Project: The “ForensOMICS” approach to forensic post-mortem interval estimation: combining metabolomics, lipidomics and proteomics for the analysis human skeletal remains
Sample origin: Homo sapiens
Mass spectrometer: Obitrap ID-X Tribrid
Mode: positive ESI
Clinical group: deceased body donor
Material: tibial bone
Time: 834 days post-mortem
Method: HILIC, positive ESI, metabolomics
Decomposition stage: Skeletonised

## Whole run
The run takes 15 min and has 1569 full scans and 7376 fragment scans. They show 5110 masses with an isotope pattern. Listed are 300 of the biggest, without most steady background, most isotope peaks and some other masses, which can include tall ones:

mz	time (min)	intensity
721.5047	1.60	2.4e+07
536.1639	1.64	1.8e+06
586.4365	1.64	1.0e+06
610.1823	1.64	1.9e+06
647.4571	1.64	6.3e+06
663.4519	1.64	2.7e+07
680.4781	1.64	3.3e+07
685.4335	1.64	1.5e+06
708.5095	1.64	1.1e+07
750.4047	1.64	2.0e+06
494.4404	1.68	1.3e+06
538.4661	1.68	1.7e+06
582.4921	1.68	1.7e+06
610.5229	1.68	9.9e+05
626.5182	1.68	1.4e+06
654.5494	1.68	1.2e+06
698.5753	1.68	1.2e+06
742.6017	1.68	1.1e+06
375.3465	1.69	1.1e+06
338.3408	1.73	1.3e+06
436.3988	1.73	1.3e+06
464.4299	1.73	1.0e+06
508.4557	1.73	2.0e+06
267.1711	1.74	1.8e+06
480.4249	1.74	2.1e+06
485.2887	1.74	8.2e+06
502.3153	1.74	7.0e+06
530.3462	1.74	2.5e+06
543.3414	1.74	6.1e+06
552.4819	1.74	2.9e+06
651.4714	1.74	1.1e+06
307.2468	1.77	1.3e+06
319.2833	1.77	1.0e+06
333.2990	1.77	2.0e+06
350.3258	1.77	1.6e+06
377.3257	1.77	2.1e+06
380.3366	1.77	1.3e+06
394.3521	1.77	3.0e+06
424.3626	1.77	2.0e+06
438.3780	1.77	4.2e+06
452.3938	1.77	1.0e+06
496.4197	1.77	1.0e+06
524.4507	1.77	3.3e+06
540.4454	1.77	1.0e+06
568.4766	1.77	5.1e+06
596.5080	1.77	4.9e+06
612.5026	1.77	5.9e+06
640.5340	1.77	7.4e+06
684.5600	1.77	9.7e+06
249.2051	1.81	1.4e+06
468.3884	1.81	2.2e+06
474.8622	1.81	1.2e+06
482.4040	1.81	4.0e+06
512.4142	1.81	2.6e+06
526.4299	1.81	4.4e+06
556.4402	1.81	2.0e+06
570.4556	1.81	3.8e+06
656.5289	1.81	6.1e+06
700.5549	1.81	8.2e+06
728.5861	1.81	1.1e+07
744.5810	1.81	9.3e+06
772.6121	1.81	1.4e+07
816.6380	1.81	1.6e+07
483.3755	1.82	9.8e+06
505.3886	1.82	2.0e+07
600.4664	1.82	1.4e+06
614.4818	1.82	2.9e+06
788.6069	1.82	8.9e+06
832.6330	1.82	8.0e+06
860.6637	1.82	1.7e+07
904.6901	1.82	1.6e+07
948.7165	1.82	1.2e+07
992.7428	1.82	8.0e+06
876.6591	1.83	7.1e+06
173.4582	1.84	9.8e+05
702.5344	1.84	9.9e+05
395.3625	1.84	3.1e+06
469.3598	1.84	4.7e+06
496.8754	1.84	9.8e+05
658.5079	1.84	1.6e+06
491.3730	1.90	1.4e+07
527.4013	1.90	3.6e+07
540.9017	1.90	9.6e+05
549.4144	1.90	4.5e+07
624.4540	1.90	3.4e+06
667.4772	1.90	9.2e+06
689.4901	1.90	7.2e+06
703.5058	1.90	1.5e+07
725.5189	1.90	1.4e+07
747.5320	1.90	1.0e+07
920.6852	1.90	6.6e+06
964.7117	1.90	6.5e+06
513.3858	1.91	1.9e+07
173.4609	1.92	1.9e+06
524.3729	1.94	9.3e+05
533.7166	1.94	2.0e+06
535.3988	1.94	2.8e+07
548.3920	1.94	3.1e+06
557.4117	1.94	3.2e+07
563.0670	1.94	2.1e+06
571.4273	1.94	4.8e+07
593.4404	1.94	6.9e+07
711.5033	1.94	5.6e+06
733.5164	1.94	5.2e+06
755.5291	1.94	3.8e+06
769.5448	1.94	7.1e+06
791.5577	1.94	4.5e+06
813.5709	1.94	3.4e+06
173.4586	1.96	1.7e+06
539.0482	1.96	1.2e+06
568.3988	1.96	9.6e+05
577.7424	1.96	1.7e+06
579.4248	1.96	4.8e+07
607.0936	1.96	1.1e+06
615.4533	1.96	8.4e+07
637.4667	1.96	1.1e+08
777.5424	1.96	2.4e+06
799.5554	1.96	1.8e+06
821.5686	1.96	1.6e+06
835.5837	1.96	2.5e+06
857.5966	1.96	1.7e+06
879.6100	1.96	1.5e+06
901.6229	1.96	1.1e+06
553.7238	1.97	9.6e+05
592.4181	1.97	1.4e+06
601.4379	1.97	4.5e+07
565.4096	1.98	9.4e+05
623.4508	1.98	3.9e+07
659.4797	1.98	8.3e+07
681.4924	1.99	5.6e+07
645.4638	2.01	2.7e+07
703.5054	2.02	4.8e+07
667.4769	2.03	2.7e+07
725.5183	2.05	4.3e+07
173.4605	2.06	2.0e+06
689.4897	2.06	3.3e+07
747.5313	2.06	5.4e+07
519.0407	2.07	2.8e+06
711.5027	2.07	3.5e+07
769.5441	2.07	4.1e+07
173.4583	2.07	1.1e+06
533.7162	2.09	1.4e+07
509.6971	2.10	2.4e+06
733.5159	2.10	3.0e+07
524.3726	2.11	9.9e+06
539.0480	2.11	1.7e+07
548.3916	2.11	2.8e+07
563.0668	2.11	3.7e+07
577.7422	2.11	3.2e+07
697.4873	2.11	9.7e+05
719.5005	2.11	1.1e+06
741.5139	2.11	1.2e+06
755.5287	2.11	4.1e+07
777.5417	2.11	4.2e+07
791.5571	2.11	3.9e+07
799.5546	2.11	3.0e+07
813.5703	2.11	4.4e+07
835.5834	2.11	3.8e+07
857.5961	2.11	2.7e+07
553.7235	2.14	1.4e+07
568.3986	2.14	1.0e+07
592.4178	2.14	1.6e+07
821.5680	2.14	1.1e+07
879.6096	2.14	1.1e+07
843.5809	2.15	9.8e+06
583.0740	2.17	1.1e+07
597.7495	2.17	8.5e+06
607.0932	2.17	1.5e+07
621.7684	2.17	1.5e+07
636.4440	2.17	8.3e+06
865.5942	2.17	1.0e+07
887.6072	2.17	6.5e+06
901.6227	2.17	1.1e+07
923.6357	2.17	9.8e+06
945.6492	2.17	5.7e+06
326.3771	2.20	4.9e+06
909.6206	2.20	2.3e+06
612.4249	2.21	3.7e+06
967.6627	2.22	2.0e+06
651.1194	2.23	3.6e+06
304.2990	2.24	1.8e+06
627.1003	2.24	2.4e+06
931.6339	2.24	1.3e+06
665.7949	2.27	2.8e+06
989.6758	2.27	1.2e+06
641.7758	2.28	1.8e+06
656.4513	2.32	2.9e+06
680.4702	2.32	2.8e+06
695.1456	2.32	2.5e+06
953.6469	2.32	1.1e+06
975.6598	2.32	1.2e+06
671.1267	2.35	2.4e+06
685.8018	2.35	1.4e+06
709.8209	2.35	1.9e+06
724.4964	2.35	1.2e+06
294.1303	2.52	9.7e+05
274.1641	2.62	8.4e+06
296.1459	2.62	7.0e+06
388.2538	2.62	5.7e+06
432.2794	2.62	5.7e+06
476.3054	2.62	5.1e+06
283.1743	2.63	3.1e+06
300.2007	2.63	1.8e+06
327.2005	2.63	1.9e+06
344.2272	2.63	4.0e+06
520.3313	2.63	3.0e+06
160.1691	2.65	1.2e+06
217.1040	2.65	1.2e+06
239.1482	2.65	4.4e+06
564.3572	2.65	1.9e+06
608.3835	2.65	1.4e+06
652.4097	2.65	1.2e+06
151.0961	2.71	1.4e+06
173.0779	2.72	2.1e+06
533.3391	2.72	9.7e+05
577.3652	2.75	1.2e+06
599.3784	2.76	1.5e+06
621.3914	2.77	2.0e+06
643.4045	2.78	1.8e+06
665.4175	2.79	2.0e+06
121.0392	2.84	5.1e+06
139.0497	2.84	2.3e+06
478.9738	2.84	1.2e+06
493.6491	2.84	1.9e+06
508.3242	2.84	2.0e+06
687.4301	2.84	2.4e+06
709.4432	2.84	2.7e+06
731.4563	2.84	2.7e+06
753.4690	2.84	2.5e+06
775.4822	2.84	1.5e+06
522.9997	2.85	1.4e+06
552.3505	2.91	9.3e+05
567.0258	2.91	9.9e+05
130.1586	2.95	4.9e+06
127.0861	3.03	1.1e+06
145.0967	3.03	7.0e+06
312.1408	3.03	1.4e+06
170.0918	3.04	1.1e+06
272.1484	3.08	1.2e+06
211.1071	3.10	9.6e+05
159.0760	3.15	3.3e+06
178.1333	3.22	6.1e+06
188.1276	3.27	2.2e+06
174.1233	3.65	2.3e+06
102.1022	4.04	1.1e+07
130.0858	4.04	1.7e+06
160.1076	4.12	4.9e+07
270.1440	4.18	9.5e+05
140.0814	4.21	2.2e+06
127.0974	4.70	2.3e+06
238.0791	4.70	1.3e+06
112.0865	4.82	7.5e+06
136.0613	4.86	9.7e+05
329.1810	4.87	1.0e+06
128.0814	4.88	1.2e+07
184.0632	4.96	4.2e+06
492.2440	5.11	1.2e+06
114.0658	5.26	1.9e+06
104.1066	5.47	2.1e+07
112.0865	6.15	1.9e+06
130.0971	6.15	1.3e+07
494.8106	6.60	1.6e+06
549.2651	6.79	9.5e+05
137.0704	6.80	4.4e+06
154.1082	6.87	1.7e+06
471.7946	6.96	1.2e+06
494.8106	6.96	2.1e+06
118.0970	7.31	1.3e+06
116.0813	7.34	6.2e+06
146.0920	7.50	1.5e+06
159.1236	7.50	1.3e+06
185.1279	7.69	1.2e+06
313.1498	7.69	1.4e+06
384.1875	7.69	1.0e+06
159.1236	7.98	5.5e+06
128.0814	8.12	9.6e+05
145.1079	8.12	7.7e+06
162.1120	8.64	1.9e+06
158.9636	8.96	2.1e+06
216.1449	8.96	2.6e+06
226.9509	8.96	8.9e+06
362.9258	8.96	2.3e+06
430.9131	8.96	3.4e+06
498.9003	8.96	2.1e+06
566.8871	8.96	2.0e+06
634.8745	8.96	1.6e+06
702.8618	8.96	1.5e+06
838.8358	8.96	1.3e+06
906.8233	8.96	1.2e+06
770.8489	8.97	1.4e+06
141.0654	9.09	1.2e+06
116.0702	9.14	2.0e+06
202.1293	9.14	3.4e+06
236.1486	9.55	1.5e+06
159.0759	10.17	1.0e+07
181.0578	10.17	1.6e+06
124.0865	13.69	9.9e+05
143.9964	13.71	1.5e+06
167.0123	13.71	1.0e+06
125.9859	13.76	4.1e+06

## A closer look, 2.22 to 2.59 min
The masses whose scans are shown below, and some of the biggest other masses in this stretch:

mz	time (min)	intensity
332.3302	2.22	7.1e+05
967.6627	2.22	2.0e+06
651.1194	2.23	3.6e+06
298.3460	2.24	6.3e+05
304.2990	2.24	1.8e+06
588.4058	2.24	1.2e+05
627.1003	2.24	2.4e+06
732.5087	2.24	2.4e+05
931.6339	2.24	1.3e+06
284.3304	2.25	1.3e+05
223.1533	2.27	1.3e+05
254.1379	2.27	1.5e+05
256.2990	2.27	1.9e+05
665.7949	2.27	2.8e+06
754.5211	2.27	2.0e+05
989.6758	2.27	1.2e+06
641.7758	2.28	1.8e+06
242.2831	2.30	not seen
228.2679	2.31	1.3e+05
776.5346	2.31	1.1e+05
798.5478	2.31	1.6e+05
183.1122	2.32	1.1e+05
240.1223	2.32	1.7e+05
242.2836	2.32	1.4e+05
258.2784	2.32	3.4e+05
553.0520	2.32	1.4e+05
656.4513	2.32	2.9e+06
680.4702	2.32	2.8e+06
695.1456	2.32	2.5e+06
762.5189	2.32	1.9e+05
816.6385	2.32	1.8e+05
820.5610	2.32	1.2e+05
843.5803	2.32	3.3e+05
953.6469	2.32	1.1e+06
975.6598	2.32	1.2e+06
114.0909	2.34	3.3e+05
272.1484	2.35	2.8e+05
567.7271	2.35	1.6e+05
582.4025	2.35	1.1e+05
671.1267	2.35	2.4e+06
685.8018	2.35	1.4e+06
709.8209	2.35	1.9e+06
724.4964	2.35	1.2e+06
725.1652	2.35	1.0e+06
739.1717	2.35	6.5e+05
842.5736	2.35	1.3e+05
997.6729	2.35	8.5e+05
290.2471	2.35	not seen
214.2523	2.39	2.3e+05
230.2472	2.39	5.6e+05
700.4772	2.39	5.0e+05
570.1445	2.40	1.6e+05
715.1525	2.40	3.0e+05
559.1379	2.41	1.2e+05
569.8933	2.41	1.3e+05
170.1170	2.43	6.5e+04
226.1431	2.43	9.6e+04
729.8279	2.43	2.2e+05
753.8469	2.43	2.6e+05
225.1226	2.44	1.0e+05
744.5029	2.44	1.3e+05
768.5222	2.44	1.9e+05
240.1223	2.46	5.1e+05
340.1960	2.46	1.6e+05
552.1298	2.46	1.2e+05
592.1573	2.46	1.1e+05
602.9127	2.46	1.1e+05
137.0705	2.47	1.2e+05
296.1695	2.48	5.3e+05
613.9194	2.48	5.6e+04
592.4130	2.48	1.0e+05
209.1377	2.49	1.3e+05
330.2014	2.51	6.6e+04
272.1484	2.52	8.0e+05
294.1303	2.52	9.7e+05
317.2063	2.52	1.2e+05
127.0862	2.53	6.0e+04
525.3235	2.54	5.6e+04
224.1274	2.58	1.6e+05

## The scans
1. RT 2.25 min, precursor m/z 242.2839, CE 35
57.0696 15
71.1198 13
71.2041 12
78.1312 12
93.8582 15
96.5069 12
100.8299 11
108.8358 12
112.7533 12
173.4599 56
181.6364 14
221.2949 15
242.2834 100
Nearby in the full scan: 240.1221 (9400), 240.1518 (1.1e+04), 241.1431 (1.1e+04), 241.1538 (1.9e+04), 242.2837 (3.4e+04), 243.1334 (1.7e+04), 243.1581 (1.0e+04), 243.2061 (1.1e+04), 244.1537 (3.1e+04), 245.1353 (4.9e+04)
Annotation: Ion formula C16H36N+; adduct and structure open. A better scan would help confirm this. Some main peaks are unassigned, so the spectrum may be mixed.

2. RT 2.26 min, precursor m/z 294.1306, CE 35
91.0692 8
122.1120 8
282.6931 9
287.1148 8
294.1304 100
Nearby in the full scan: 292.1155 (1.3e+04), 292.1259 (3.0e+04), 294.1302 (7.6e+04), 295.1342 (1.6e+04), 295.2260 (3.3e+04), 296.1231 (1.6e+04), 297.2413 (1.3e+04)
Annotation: Ion formula C13H21NNaO5+; adduct and structure open. This ion alone may not settle the call.

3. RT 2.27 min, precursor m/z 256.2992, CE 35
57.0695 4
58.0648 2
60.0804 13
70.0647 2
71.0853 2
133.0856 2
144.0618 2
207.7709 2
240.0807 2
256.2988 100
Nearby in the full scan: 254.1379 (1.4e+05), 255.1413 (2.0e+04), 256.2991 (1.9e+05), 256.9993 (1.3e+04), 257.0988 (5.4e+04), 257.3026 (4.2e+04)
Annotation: Fragment formulas: 60.0804 C3H10N+, 57.0695 C4H9+. [M]+ of C17H38N: Trimethyltetradecylammonium, CCCCCCCCCCCCCC[N+](C)(C)C, or an isomer much like it. Likely class: Organonitrogen compounds.

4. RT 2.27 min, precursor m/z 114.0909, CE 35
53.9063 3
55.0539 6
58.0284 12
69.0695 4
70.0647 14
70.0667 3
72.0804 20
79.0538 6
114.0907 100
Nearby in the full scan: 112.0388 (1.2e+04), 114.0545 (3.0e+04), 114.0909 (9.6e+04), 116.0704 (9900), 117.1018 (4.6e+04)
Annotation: Precursor loses H2O + NH3 to 79.0538, C2H2O to 72.0804, CH3NO to 69.0695, C4H8 to 58.0284. Ion formula C6H12NO+; adduct and structure open. A better scan would help confirm this.

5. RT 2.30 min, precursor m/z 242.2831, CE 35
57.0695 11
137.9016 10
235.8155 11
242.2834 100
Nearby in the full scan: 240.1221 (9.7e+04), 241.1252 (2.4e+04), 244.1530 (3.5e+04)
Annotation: Ion formula C16H36N+; adduct and structure open.

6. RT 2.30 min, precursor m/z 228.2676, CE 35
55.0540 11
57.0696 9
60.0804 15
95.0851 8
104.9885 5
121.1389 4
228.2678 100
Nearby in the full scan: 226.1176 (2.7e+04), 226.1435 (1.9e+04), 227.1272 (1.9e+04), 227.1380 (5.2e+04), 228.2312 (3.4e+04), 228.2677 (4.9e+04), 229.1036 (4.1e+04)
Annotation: Assigned product ions: 60.0804 C3H10N+, 57.0696 C4H9+, 55.0540 C4H7+. Ion formula C15H34N+; adduct and structure open. Likely class: Organonitrogen compounds.

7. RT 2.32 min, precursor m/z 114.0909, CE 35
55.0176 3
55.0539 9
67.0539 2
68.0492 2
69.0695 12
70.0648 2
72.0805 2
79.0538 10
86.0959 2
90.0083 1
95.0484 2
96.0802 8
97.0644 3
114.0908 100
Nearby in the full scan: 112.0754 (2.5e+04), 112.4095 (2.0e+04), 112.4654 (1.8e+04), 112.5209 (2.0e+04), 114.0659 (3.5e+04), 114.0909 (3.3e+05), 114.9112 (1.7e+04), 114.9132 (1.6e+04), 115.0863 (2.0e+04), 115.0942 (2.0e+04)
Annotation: Peaks explained: 96.0802 C6H10N+, 79.0538 C6H7+, 69.0695 C5H9+, 55.0539 C4H7+. Ion formula C6H12NO+; adduct and structure open.

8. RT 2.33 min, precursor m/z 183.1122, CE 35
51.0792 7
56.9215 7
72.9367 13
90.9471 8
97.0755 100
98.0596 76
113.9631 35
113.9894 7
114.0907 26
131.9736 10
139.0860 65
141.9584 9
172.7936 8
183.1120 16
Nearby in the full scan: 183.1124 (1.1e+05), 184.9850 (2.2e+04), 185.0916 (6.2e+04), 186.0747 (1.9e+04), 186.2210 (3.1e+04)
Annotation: Ion formula C9H15N2O2+; adduct and structure open.

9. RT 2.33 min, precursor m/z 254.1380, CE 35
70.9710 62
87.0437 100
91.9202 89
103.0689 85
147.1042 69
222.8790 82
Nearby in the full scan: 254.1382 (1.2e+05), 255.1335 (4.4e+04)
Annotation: Tentative composition C13H20NO4+. Some main peaks are unassigned, so the spectrum may be mixed.

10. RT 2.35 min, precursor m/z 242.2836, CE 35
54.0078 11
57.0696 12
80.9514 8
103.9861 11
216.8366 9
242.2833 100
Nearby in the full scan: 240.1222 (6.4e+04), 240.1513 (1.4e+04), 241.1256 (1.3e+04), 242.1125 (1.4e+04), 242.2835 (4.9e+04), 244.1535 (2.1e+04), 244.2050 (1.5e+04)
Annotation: Ion formula C16H36N+; adduct and structure open.

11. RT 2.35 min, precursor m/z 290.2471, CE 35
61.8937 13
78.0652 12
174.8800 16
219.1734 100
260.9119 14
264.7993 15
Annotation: Ion formula C19H32NO+; adduct and structure open.

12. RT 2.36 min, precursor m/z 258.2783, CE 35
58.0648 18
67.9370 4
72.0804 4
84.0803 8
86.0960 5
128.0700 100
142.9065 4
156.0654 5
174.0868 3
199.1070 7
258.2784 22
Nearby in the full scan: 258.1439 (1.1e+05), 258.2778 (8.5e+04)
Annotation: Fragment formulas: 86.0960 C5H12N+, 84.0803 C5H10N+, 58.0648 C3H8N+. Tentative composition C16H36NO+. Some main peaks are unassigned, so the spectrum may be mixed. The spectrum may be mixed.

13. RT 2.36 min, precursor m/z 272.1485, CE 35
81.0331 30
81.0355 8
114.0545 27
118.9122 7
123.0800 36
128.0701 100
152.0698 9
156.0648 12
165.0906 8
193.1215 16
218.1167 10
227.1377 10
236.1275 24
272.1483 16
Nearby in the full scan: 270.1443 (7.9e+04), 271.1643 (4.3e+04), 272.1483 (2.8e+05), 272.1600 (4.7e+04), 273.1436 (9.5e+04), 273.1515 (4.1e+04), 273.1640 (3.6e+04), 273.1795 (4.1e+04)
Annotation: Precursor loses 2 H2O to 236.1275. Ion C13H22NO5+, likely [M+H]+ of C13H21NO5; structure open. A better scan would help confirm this.

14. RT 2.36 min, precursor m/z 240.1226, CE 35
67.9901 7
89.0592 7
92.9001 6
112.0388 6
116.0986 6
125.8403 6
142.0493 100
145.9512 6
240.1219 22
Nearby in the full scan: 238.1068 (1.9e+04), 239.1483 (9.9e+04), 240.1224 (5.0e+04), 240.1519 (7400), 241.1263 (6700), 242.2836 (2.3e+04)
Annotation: Assigned product ions: 142.0493 C6H8NO3+, 112.0388 C5H6NO2+, 89.0592 C4H9O2+. [M+H]+ of C12H17NO4; best candidate, uncertain: Dihydroisoflavipucine, Cc1cc2c(c(=O)[nH]1)OC(C(O)CC(C)C)O2. Likely class: Pyridines and derivatives.
Ranked candidates for C12H17NO4 [M+H]+:
- Dihydroisoflavipucine, Cc1cc2c(c(=O)[nH]1)OC(C(O)CC(C)C)O2 (0.61)
- other (0.39)

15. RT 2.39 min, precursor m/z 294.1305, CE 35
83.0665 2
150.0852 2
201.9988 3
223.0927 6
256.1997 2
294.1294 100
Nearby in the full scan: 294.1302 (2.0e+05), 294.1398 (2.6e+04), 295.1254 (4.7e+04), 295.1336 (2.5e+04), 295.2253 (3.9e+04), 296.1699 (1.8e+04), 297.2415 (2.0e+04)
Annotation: Tentative composition C13H21NNaO5+. A better scan would help confirm this.

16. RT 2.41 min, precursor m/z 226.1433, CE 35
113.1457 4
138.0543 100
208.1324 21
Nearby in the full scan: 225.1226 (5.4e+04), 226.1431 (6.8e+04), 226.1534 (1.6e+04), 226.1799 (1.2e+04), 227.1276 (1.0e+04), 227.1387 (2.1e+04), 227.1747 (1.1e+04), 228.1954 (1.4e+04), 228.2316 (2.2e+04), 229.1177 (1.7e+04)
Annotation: Precursor loses H2O to 208.1324. Ion C12H20NO3+, likely [M+H]+ of C12H19NO3; structure open.

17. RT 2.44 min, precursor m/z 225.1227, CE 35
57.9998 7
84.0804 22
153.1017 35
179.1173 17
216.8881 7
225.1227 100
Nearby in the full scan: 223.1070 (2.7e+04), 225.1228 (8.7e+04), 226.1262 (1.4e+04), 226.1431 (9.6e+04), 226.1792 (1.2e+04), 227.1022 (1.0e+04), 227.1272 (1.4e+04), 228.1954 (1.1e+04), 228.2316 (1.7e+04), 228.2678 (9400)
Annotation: Precursor loses CH2O2 to 179.1173. Ion C11H17N2O3+, likely [M+H]+ of C11H16N2O3; structure open.

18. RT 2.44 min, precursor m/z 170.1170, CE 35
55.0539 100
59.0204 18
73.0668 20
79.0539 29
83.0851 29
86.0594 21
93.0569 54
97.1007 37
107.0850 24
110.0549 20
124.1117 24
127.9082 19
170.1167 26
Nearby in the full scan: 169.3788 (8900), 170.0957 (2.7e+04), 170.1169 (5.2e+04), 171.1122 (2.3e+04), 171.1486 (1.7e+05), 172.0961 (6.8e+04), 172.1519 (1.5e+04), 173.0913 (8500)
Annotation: Fragment formulas: 97.1007 C7H13+, 79.0539 C6H7+, 55.0539 C4H7+. Ion formula C9H16NO2+; adduct and structure open.

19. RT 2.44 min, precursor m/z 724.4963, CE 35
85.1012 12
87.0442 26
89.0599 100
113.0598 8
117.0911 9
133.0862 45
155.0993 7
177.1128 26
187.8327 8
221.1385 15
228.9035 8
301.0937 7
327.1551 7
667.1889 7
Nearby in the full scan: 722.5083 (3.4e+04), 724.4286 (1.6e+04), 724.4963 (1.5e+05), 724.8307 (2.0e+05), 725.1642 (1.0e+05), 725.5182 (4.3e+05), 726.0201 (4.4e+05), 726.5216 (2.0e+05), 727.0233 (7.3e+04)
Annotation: Likely multiply charged ion. This ion alone may not settle the call. The spectrum may be mixed.

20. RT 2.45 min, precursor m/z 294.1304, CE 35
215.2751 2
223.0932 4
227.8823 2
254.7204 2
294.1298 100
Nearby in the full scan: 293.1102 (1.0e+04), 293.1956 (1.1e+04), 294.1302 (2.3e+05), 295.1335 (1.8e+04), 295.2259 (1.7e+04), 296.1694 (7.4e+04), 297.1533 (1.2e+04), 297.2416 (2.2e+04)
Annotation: Tentative composition C13H21NNaO5+.

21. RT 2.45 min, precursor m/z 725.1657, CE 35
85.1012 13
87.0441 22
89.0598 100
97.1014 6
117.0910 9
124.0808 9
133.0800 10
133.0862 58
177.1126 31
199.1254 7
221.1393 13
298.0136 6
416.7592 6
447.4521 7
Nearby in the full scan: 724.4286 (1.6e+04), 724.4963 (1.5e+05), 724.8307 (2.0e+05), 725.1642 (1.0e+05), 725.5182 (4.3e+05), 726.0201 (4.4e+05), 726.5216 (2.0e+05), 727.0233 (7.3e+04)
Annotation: No confident formula. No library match. The spectrum may be mixed.

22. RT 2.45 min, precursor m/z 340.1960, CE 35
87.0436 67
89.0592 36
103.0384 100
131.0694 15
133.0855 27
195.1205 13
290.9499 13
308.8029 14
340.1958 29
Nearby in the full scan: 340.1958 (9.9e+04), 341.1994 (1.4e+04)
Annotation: Ion formula C14H30NO8+; adduct and structure open.
Ranked candidates for C14H26O8 [M+NH4]+:
- 1,4,7,10,13,16,19-heptaoxacyclohenicosan-2-one, O=C1COCCOCCOCCOCCOCCOCCO1 (0.13)
- C=COCCOCCOCCOCCOCCOCC(=O)O (0.05)
- CC(C)(C)OC(=O)COCCOCCOCCOCC(=O)O (0.03)
- other (0.79)

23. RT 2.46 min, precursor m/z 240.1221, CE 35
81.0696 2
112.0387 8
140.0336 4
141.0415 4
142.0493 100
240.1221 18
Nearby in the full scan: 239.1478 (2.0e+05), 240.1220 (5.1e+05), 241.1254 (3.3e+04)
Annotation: Assigned ions: 142.0493 C6H8NO3+, 112.0387 C5H6NO2+. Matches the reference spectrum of Dihydroisoflavipucine. Formula C12H17NO4, ion [M+H]+, structure Cc1cc2c(c(=O)[nH]1)OC(C(O)CC(C)C)O2.

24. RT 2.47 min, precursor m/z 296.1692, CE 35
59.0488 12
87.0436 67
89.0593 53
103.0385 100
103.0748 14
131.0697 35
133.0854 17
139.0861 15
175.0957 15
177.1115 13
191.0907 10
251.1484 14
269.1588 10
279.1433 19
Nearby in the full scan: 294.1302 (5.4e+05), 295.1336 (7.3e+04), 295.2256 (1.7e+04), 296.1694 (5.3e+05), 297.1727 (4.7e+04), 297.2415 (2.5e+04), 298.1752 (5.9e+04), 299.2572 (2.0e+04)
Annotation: Precursor loses NH3 to 279.1433, HCN to 269.1588, CH3NO to 251.1484. Fragments: 103.0385 C4H7O3+, 89.0593 C4H9O2+, 87.0436 C4H7O2+. [M+NH4]+ of C12H22O7; best candidate, uncertain: 1,4,7,10,13,16-hexaoxacyclooctadecan-2-one, O=C1COCCOCCOCCOCCOCCO1.
Ranked candidates for C12H22O7 [M+NH4]+:
- 1,4,7,10,13,16-hexaoxacyclooctadecan-2-one, O=C1COCCOCCOCCOCCOCCO1 (0.65)
- other (0.35)

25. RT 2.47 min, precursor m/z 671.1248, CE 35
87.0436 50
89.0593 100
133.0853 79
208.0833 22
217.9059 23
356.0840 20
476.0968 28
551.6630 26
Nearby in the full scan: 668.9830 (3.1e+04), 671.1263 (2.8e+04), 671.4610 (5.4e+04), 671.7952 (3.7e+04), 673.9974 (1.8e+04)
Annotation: No confident formula. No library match. The spectrum may be mixed.

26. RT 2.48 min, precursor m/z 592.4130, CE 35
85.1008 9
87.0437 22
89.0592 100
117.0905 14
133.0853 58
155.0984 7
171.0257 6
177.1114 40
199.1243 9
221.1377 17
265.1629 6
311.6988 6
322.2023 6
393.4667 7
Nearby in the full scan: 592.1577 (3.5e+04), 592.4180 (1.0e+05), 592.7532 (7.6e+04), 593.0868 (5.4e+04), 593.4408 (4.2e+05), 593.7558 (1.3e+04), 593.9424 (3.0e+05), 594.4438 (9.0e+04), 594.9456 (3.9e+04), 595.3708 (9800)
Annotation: No confident formula. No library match. The spectrum may be mixed.

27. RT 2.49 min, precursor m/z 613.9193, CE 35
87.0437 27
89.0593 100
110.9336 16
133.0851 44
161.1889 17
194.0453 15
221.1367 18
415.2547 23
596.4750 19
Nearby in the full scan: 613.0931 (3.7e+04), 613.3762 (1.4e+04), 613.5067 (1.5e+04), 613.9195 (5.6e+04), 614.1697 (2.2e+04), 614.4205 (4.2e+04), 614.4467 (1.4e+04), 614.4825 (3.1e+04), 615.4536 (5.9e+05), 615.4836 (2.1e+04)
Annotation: No confident formula. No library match. The spectrum may be mixed.

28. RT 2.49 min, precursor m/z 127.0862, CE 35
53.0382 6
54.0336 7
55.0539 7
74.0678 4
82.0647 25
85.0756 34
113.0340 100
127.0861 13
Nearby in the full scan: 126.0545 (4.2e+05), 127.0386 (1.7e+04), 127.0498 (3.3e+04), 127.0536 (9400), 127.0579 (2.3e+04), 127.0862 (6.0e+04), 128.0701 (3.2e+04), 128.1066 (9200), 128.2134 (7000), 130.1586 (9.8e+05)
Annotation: Precursor loses C2H2O to 85.0756. Assigned product ions: 85.0756 C4H9N2+, 82.0647 C5H8N+. Ion C6H11N2O+, likely [M+H]+ of C6H10N2O; structure open. The spectrum may be mixed.

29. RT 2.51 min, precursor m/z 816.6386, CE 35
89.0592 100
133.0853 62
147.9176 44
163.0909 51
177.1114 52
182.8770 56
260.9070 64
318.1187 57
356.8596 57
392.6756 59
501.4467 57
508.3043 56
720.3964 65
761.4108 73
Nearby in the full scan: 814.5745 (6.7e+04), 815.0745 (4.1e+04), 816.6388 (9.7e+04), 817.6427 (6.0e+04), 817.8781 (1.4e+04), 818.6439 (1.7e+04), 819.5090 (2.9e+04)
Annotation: Fragments: 177.1114 C8H17O4+, 133.0853 C6H13O3+, 89.0592 C4H9O2+. Tentative composition C42H90NO13+. Some main peaks are unassigned, so the spectrum may be mixed.

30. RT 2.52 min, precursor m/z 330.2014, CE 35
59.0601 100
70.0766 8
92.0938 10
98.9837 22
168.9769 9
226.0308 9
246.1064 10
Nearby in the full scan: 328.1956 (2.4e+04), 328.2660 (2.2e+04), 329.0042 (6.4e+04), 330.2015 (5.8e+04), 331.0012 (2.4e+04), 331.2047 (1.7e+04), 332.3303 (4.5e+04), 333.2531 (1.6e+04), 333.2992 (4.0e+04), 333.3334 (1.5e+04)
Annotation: Ion C15H28N3O5+, likely [M+H]+ of C15H27N3O5; structure open. A better scan would help confirm this.

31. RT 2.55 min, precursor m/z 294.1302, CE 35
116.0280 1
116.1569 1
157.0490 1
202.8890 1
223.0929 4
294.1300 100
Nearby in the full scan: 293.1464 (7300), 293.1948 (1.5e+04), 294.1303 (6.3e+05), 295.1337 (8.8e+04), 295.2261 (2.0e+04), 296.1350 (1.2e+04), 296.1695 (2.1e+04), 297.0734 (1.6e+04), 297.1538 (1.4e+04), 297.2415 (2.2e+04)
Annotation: Fragments: 223.0929 C10H16NaO4+, 157.0490 C7H9O4+. Tentative composition C13H21NNaO5+.

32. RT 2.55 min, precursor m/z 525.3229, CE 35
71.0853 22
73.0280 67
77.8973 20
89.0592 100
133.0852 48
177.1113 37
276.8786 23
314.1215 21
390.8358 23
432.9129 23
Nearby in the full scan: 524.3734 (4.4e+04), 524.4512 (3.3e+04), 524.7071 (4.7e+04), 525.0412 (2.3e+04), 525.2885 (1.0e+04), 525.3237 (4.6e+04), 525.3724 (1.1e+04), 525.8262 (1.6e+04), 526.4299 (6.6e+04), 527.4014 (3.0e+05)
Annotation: Formula candidates: C29H49O6S+ 0.51. Assuming C29H49O6S+: fragments: 73.0280 C3H5O2+, 71.0853 C5H11+. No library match. The spectrum may be mixed.

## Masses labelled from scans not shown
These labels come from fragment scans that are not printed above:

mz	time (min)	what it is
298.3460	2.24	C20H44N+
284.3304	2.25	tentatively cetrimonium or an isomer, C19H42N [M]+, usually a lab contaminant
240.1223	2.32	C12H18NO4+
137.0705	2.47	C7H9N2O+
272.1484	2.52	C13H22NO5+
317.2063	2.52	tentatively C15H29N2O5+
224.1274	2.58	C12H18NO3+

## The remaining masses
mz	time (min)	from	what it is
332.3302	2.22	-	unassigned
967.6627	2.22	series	probably an ethoxylated polymer, in a series with steps of C2H4O
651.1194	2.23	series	probably an ethoxylated polymer, in a series with steps of C2H4O
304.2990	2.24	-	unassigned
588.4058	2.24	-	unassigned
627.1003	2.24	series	probably an ethoxylated polymer, in a series with steps of C2H4O
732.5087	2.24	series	probably an ethoxylated polymer, in a series with steps of C2H4O
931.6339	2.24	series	probably an ethoxylated polymer, in a series with steps of C2H4O
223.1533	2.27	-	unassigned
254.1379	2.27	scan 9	tentatively C13H20NO4+ (the spectrum may be mixed)
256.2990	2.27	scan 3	Trimethyltetradecylammonium or an isomer, C17H38N [M]+, usually a lab contaminant
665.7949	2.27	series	probably an ethoxylated polymer, in a series with steps of C2H4O
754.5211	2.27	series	probably an ethoxylated polymer, in a series with steps of C2H4O
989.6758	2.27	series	probably an ethoxylated polymer, in a series with steps of C2H4O
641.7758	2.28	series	probably an ethoxylated polymer, in a series with steps of C2H4O
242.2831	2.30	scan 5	probably C16H36N+ (not in the survey scan, so doubtful)
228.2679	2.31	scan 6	C15H34N+
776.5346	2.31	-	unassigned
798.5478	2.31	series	probably an ethoxylated polymer, in a series with steps of C2H4O
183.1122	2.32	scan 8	C9H15N2O2+
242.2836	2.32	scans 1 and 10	probably C16H36N+ (the spectrum may be mixed)
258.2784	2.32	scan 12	tentatively C16H36NO+ (the spectrum may be mixed)
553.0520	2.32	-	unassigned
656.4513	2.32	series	probably an ethoxylated polymer, in a series with steps of C2H4O
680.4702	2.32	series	probably an ethoxylated polymer, in a series with steps of C2H4O
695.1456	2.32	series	probably an ethoxylated polymer, in a series with steps of C2H4O
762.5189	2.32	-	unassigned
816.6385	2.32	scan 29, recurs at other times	tentatively C42H90NO13+ (the spectrum may be mixed) (perhaps background, or a peak's tail)
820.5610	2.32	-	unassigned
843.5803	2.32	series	probably an ethoxylated polymer, in a series with steps of C2H4O
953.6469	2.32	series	probably an ethoxylated polymer, in a series with steps of C2H4O
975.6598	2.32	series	probably an ethoxylated polymer, in a series with steps of C2H4O
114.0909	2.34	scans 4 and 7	probably C6H12NO+
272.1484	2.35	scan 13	probably C13H21NO5 [M+H]+
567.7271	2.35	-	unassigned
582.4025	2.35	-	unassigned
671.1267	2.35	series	probably an ethoxylated polymer, in a series with steps of C2H4O
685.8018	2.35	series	probably an ethoxylated polymer, in a series with steps of C2H4O
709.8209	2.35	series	probably an ethoxylated polymer, in a series with steps of C2H4O
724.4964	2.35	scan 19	probably a multiply charged ion, in a PEG-type series, so probably a contaminant
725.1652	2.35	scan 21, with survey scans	probably an isotope peak of 724.4964
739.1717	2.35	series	probably an ethoxylated polymer, in a series with steps of C2H4O
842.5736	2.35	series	probably an ethoxylated polymer, in a series with steps of C2H4O
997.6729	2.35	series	probably an ethoxylated polymer, in a series with steps of C2H4O
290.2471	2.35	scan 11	C19H32NO+ (not in the survey scan, so doubtful)
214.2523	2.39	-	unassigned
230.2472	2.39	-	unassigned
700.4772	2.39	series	probably an ethoxylated polymer, in a series with steps of C2H4O
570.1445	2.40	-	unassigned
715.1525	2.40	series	probably an ethoxylated polymer, in a series with steps of C2H4O
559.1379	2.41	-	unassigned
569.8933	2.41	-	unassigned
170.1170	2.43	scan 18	C9H16NO2+
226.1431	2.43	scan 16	probably C12H19NO3 [M+H]+
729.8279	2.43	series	probably an ethoxylated polymer, in a series with steps of C2H4O
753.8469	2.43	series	probably an ethoxylated polymer, in a series with steps of C2H4O
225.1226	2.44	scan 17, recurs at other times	probably C11H16N2O3 [M+H]+ (perhaps background, or a peak's tail)
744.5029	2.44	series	probably an ethoxylated polymer, in a series with steps of C2H4O
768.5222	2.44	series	probably an ethoxylated polymer, in a series with steps of C2H4O
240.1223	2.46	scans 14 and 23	putatively Dihydroisoflavipucine, C12H17NO4 [M+H]+
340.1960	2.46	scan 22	C14H30NO8+
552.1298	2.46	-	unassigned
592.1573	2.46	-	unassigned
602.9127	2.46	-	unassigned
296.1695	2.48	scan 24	tentatively 1,4,7,10,13,16-hexaoxacyclooctadecan-2-one, C12H22O7 [M+NH4]+, usually a lab contaminant
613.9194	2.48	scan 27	unassigned
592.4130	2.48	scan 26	unassigned
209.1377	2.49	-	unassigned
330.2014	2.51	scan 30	probably C15H27N3O5 [M+H]+
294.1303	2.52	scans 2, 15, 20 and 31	probably C13H21NNaO5+
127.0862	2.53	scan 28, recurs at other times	probably C6H10N2O [M+H]+ (the spectrum may be mixed) (perhaps background, or a peak's tail)
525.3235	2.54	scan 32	unassigned